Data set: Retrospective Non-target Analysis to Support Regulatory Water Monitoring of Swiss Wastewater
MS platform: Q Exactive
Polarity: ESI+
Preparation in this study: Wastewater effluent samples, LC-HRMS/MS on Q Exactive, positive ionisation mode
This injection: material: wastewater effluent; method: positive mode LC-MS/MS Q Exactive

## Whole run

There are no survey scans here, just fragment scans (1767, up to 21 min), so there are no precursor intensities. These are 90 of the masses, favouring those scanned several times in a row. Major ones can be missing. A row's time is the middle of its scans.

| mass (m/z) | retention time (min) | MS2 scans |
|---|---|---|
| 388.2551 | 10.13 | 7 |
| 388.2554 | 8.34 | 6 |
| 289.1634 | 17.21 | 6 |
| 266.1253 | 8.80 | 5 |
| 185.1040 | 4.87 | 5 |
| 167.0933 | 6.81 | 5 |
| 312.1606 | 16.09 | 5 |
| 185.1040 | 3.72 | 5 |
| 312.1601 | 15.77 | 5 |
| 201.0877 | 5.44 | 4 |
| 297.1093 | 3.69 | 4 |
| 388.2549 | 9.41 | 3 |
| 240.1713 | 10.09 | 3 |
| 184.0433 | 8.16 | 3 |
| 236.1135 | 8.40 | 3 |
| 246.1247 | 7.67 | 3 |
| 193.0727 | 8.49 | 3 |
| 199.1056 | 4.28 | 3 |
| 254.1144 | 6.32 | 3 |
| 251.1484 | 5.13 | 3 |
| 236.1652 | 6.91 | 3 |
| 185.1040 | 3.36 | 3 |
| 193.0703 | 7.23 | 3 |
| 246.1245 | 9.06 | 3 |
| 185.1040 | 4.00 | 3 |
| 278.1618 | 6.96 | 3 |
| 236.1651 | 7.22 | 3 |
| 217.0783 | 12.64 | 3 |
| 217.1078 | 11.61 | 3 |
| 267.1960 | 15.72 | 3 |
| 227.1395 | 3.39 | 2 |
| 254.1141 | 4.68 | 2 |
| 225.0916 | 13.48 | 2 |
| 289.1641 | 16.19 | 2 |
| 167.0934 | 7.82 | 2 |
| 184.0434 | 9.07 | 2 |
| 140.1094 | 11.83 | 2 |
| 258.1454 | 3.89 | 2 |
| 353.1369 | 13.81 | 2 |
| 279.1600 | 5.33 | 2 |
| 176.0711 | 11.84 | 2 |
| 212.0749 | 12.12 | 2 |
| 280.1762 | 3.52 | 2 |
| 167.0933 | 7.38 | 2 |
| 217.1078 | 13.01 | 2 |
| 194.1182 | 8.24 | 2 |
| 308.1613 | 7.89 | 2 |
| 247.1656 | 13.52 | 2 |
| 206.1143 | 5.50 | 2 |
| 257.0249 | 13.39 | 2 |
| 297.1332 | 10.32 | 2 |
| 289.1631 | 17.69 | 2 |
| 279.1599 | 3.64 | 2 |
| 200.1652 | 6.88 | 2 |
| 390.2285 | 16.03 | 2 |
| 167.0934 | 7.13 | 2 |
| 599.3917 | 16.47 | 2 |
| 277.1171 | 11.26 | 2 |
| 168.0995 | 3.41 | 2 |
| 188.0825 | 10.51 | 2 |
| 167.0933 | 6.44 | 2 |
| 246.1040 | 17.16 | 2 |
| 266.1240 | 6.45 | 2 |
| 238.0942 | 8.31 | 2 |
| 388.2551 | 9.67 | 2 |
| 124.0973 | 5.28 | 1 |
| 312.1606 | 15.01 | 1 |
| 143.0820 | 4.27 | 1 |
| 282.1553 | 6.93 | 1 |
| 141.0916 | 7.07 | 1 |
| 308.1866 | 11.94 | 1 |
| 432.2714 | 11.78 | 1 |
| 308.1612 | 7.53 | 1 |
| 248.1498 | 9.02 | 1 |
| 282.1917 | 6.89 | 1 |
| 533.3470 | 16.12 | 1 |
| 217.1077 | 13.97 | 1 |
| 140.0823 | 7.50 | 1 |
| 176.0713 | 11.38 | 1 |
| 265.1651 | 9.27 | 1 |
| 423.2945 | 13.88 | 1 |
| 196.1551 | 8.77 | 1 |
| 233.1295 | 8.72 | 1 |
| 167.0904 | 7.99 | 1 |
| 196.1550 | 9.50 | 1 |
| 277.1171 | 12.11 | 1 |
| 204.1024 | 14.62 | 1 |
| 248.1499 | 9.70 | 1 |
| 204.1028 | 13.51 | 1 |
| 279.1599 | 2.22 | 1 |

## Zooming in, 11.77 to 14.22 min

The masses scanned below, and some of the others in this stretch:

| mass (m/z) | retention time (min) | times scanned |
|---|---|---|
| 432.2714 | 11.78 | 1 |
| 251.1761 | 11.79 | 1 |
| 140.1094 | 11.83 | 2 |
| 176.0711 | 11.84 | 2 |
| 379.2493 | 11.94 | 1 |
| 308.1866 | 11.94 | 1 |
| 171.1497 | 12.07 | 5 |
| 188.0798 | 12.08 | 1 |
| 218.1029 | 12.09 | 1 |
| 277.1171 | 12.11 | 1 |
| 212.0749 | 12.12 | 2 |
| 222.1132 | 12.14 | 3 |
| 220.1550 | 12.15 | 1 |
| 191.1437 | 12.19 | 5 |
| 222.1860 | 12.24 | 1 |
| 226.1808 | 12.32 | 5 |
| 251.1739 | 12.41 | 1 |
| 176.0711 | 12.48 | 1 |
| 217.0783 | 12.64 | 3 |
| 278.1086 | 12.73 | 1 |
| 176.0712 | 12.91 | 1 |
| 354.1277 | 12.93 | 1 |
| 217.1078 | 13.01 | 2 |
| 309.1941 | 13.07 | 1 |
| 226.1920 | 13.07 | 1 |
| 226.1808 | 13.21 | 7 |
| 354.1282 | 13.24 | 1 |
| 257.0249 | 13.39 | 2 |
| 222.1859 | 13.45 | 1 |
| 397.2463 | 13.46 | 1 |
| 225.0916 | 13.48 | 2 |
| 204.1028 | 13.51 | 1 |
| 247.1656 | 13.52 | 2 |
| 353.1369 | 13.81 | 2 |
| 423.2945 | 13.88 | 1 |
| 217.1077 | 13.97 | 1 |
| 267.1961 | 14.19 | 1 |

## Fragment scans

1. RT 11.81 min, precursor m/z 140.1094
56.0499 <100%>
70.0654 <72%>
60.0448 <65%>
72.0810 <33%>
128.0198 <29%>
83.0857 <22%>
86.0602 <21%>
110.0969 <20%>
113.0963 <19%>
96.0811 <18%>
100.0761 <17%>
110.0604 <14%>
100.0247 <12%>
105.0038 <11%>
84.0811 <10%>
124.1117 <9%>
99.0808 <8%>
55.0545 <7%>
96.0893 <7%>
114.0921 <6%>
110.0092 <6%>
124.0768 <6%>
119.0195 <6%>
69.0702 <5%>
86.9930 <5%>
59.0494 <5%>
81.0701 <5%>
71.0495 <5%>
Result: Small ions: 114.0921 C6H12NO+, 110.0969 C7H12N+, 100.0761 C5H10NO+, 56.0499 C3H6N+.

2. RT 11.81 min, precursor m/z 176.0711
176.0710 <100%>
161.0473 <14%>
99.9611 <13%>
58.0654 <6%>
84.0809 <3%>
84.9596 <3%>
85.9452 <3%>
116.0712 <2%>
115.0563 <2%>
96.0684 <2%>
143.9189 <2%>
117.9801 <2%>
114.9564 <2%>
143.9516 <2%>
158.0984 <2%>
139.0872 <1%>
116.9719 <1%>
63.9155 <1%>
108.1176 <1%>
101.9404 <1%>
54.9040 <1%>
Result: Ion formula probably C10H10NO2+. The call may need more than this one scan.

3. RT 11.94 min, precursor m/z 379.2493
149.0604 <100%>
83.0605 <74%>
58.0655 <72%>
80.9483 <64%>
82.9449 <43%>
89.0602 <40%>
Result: Composition C22H35O5+; not identified further. A better scan would help confirm this.

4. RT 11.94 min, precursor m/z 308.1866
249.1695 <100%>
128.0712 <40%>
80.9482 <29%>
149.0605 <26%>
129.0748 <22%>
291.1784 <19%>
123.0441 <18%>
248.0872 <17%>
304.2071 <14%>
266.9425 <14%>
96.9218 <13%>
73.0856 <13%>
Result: Small ions: 128.0712 C6H10NO2+, 123.0441 C7H7O2+.

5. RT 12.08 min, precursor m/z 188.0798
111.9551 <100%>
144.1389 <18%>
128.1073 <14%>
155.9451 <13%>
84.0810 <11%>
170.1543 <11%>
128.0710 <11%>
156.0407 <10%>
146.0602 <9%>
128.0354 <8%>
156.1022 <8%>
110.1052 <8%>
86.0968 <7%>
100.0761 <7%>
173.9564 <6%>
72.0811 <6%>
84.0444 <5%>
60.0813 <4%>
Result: Small ions: 128.0710 C6H10NO2+, 84.0810 C5H10N+, 72.0811 C4H10N+.

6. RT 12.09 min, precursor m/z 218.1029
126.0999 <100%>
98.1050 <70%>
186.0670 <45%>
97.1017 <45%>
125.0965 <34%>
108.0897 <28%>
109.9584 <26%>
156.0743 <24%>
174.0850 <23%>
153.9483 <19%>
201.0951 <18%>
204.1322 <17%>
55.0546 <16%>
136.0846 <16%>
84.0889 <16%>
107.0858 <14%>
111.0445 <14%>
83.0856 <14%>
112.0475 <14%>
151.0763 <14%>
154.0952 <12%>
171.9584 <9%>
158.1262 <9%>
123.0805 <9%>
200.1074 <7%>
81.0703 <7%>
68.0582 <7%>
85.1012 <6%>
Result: Small ions: 151.0763 C9H11O2+, 111.0445 C6H7O2+, 85.1012 C6H13+, 83.0856 C6H11+, 81.0703 C6H9+, 55.0546 C4H7+.

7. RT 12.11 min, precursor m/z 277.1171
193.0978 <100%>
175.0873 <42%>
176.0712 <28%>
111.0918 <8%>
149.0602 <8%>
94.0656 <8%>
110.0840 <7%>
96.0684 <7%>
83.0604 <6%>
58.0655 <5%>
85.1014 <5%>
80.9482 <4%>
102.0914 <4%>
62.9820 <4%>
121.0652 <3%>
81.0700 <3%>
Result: Small ions: 111.0918 C6H11N2+, 94.0656 C6H8N+, 83.0604 C4H7N2+, 58.0655 C3H8N+.

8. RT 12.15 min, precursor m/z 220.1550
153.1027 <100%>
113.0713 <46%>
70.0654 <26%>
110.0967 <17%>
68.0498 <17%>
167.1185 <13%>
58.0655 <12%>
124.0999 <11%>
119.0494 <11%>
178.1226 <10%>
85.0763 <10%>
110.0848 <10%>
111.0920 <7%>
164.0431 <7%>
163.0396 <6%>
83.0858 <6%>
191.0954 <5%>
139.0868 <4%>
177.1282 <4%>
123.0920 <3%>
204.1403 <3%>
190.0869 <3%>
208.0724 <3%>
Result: Likely formula C10H21NO4 ([M+H]+, ion C10H22NO4+). Some main peaks are unassigned, so the spectrum may be mixed.

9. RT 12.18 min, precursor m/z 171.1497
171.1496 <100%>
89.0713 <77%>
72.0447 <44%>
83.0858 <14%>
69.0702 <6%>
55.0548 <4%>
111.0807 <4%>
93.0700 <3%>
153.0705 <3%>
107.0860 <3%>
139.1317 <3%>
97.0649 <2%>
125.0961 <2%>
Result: [M+H]+ of C9H18N2O; best candidate, uncertain: 3-Cyclohexyl-1,1-dimethylurea, CN(C)C(=O)NC1CCCCC1. (p = 0.64).
Ranked candidates for C9H18N2O [M+H]+: 3-Cyclohexyl-1,1-dimethylurea, CN(C)C(=O)NC1CCCCC1: 64% | something else: 36%
Peak formulas, by exact mass: 55.0548 C4H7+ | 69.0702 C5H9+ | 72.0447 C3H6NO+ | 83.0858 C6H11+ | 89.0713 C3H9N2O+ | 93.0700 C7H9+ | 111.0807 C7H11O+ | 171.1496 C9H19N2O+ (precursor)

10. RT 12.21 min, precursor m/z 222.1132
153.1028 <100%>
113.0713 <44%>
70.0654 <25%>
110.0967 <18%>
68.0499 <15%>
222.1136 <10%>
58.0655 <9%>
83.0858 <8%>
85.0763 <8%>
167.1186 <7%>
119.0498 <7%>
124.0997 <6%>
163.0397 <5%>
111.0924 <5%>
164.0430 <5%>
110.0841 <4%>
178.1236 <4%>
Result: Ion formula probably C12H16NO3+. The call may need more than this one scan. Some main peaks are unassigned, so the spectrum may be mixed.

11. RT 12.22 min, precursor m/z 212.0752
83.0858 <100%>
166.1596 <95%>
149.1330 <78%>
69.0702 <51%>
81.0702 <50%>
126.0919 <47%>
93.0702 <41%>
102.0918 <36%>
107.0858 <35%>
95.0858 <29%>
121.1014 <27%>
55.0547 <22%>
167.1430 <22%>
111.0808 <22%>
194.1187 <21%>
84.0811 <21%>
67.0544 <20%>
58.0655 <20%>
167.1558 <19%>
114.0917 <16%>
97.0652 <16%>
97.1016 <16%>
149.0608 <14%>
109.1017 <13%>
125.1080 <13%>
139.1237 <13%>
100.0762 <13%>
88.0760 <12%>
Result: Small ions: 126.0919 C7H12NO+, 121.1014 C9H13+, 114.0917 C6H12NO+, 111.0808 C7H11O+, 109.1017 C8H13+, 107.0858 C8H11+, 100.0762 C5H10NO+, 97.1016 C7H13+, 97.0652 C6H9O+, 95.0858 C7H11+, 93.0702 C7H9+, 88.0760 C4H10NO+, 84.0811 C5H10N+, 83.0858 C6H11+, 81.0702 C6H9+, 69.0702 C5H9+, 67.0544 C5H7+, 58.0655 C3H8N+, 55.0547 C4H7+.

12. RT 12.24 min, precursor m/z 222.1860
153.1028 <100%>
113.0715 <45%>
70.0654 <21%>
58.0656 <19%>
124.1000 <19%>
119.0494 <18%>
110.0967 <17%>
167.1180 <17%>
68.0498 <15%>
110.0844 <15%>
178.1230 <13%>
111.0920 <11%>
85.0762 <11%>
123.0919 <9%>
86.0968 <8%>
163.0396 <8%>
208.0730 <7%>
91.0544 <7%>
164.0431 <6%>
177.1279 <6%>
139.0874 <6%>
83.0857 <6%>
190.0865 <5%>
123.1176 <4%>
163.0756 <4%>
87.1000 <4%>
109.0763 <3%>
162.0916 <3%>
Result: Likely formula C14H23NO ([M+H]+, ion C14H24NO+). Some main peaks are unassigned, so the spectrum may be mixed.

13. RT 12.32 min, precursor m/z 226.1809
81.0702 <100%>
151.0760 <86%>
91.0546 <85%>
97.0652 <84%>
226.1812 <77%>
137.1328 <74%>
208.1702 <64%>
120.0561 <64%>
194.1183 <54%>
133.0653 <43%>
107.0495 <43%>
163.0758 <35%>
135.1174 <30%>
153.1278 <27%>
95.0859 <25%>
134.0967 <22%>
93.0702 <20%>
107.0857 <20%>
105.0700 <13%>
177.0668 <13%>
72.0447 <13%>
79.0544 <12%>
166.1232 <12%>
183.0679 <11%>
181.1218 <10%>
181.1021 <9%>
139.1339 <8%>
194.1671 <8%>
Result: Composition C13H24NO2+; not identified further. A better scan would help confirm this. (p = 0.97).
Peak formulas, by exact mass: 72.0447 C3H6NO+ | 79.0544 C6H7+ | 81.0702 C6H9+ | 91.0546 C7H7+ | 93.0702 C7H9+ | 95.0859 C7H11+ | 97.0652 C6H9O+ | 105.0700 C8H9+ | 107.0495 C7H7O+ | 107.0857 C8H11+ | 135.1174 C10H15+ | 137.1328 C10H17+ | 153.1278 C10H17O+ | 166.1232 C10H16NO+ | 208.1702 C13H22NO+ | 226.1812 C13H24NO2+ (precursor)

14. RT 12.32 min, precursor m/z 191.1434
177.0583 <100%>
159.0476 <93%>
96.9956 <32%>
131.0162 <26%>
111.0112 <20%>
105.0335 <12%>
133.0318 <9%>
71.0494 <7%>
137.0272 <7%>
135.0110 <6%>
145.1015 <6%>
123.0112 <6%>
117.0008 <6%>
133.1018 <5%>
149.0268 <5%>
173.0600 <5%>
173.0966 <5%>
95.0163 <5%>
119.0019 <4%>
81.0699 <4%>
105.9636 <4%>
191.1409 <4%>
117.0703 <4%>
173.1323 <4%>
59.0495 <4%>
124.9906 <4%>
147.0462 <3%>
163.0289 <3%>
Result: Ion formula probably C13H19O+. Some main peaks are unassigned, so the spectrum may be mixed.

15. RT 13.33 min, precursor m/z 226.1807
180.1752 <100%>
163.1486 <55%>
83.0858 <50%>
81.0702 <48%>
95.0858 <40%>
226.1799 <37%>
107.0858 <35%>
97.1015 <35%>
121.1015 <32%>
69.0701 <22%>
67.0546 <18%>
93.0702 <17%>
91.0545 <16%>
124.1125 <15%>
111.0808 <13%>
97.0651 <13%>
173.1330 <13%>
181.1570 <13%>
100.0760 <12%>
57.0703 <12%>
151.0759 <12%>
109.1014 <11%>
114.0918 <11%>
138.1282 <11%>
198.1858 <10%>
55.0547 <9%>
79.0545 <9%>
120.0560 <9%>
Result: Composition C13H24NO2+; not identified further. (p = 1.00).
Ranked candidates: 13-amino-13-oxotridecanoic acid, NC(=O)CCCCCCCCCCCC(=O)O as [M+H-H2O]+ (in silico): 9% | azacyclotetradecane-2,14-dione, O=C1CCCCCCCCCCCC(=O)N1 as [M+H]+: 3% | 12-(methylamino)-12-oxododecanoic acid, CNC(=O)CCCCCCCCCCC(=O)O as [M+H-H2O]+: 3% | something else: 85%
Peak formulas, by exact mass: 55.0547 C4H7+ | 57.0703 C4H9+ | 67.0546 C5H7+ | 69.0701 C5H9+ | 79.0545 C6H7+ | 81.0702 C6H9+ | 83.0858 C6H11+ | 91.0545 C7H7+ | 93.0702 C7H9+ | 95.0858 C7H11+ | 97.0651 C6H9O+ | 97.1015 C7H13+ | 100.0760 C5H10NO+ | 107.0858 C8H11+ | 109.1014 C8H13+ | 111.0808 C7H11O+ | 114.0918 C6H12NO+ | 121.1015 C9H13+ | 124.1125 C8H14N+ | 138.1282 C9H16N+ | 163.1486 C12H19+ | 173.1330 C13H17+ | 180.1752 C12H22N+ | 198.1858 C12H24NO+ | 226.1799 C13H24NO2+ (precursor)

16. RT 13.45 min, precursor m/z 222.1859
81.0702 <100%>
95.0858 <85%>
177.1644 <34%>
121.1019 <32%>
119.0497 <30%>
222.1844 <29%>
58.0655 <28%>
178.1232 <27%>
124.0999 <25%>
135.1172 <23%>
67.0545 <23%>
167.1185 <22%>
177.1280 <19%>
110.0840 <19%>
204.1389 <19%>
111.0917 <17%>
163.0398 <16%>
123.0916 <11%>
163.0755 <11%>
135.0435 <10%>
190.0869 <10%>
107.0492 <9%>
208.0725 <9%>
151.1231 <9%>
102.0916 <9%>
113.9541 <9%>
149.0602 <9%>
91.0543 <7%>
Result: Composition C14H24NO+; not identified further. (p = 0.99).
Peak formulas, by exact mass: 58.0655 C3H8N+ | 67.0545 C5H7+ | 81.0702 C6H9+ | 91.0543 C7H7+ | 95.0858 C7H11+ | 102.0916 C5H12NO+ | 107.0492 C7H7O+ | 119.0497 C8H7O+ | 121.1019 C9H13+ | 135.1172 C10H15+ | 177.1280 C12H17O+ | 177.1644 C13H21+ | 178.1232 C11H16NO+ | 222.1844 C14H24NO+ (precursor)

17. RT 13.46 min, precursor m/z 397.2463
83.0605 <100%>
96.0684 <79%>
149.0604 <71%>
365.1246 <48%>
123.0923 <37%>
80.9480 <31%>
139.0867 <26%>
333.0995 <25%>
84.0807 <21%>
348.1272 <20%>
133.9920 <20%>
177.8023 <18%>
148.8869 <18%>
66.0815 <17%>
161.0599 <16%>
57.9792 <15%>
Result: Small ions: 139.0867 C7H11N2O+, 123.0923 C7H11N2+, 84.0807 C5H10N+, 83.0605 C4H7N2+.

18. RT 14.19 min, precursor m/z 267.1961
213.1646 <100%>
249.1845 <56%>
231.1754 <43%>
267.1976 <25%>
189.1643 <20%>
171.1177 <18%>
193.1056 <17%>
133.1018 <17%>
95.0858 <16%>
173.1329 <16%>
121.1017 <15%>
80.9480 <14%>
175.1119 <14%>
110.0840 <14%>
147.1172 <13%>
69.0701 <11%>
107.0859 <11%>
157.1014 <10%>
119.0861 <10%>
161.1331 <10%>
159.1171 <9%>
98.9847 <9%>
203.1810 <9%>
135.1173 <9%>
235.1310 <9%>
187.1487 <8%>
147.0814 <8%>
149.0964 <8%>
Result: Likely formula C16H26O3 ([M+H]+, ion C16H27O3+). (p = 0.92).
Peak formulas, by exact mass: 69.0701 C5H9+ | 95.0858 C7H11+ | 107.0859 C8H11+ | 119.0861 C9H11+ | 121.1017 C9H13+ | 133.1018 C10H13+ | 135.1173 C10H15+ | 147.1172 C11H15+ | 149.0964 C10H13O+ | 161.1331 C12H17+ | 171.1177 C13H15+ | 173.1329 C13H17+ | 187.1487 C14H19+ | 189.1643 C14H21+ | 203.1810 C15H23+ | 213.1646 C16H21+ | 231.1754 C16H23O+ | 267.1976 C16H27O3+ (precursor)

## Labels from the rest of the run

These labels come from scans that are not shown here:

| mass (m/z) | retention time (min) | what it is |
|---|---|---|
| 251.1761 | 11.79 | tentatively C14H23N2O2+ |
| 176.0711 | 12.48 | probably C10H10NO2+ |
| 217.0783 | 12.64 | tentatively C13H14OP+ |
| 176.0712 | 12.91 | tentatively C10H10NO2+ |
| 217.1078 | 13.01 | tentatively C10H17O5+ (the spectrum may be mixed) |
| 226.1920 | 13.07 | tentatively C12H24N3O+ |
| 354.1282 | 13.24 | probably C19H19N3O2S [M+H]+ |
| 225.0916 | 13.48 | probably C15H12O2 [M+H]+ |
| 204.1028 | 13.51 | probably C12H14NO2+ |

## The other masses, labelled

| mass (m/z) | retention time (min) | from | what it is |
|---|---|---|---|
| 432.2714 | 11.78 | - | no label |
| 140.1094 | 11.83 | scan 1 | no label |
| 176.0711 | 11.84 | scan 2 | tentatively C10H10NO2+ |
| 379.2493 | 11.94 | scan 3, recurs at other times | probably C22H35O5+ (perhaps background, or a peak's tail) |
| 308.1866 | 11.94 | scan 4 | no label |
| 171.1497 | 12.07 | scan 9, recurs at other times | tentatively 3-Cyclohexyl-1,1-dimethylurea, C9H18N2O [M+H]+ (perhaps background, or a peak's tail) |
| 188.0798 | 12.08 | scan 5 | no label |
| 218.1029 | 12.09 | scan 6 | no label |
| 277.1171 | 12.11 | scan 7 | no label |
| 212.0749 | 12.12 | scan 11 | no label |
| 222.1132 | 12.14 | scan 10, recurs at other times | tentatively C12H16NO3+ (the spectrum may be mixed) (perhaps background, or a peak's tail) |
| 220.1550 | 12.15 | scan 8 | probably C10H21NO4 [M+H]+ (the spectrum may be mixed) |
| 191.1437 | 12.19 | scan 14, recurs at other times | tentatively C13H19O+ (the spectrum may be mixed) (perhaps background, or a peak's tail) |
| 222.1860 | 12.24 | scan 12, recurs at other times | probably C14H23NO [M+H]+ (the spectrum may be mixed) (perhaps background, or a peak's tail) |
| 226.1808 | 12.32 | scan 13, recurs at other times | probably C13H24NO2+ (perhaps background, or a peak's tail) |
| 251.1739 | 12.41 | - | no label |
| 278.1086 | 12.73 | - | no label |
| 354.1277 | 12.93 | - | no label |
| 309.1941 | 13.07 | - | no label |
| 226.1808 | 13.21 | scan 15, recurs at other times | C13H24NO2+ (perhaps background, or a peak's tail) |
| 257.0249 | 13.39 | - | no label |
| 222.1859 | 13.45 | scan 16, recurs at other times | C14H24NO+ (perhaps background, or a peak's tail) |
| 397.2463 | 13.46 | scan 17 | no label |
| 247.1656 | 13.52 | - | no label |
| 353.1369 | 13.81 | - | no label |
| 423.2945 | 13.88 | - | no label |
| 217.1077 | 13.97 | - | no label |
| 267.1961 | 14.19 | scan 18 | probably C16H26O3 [M+H]+ |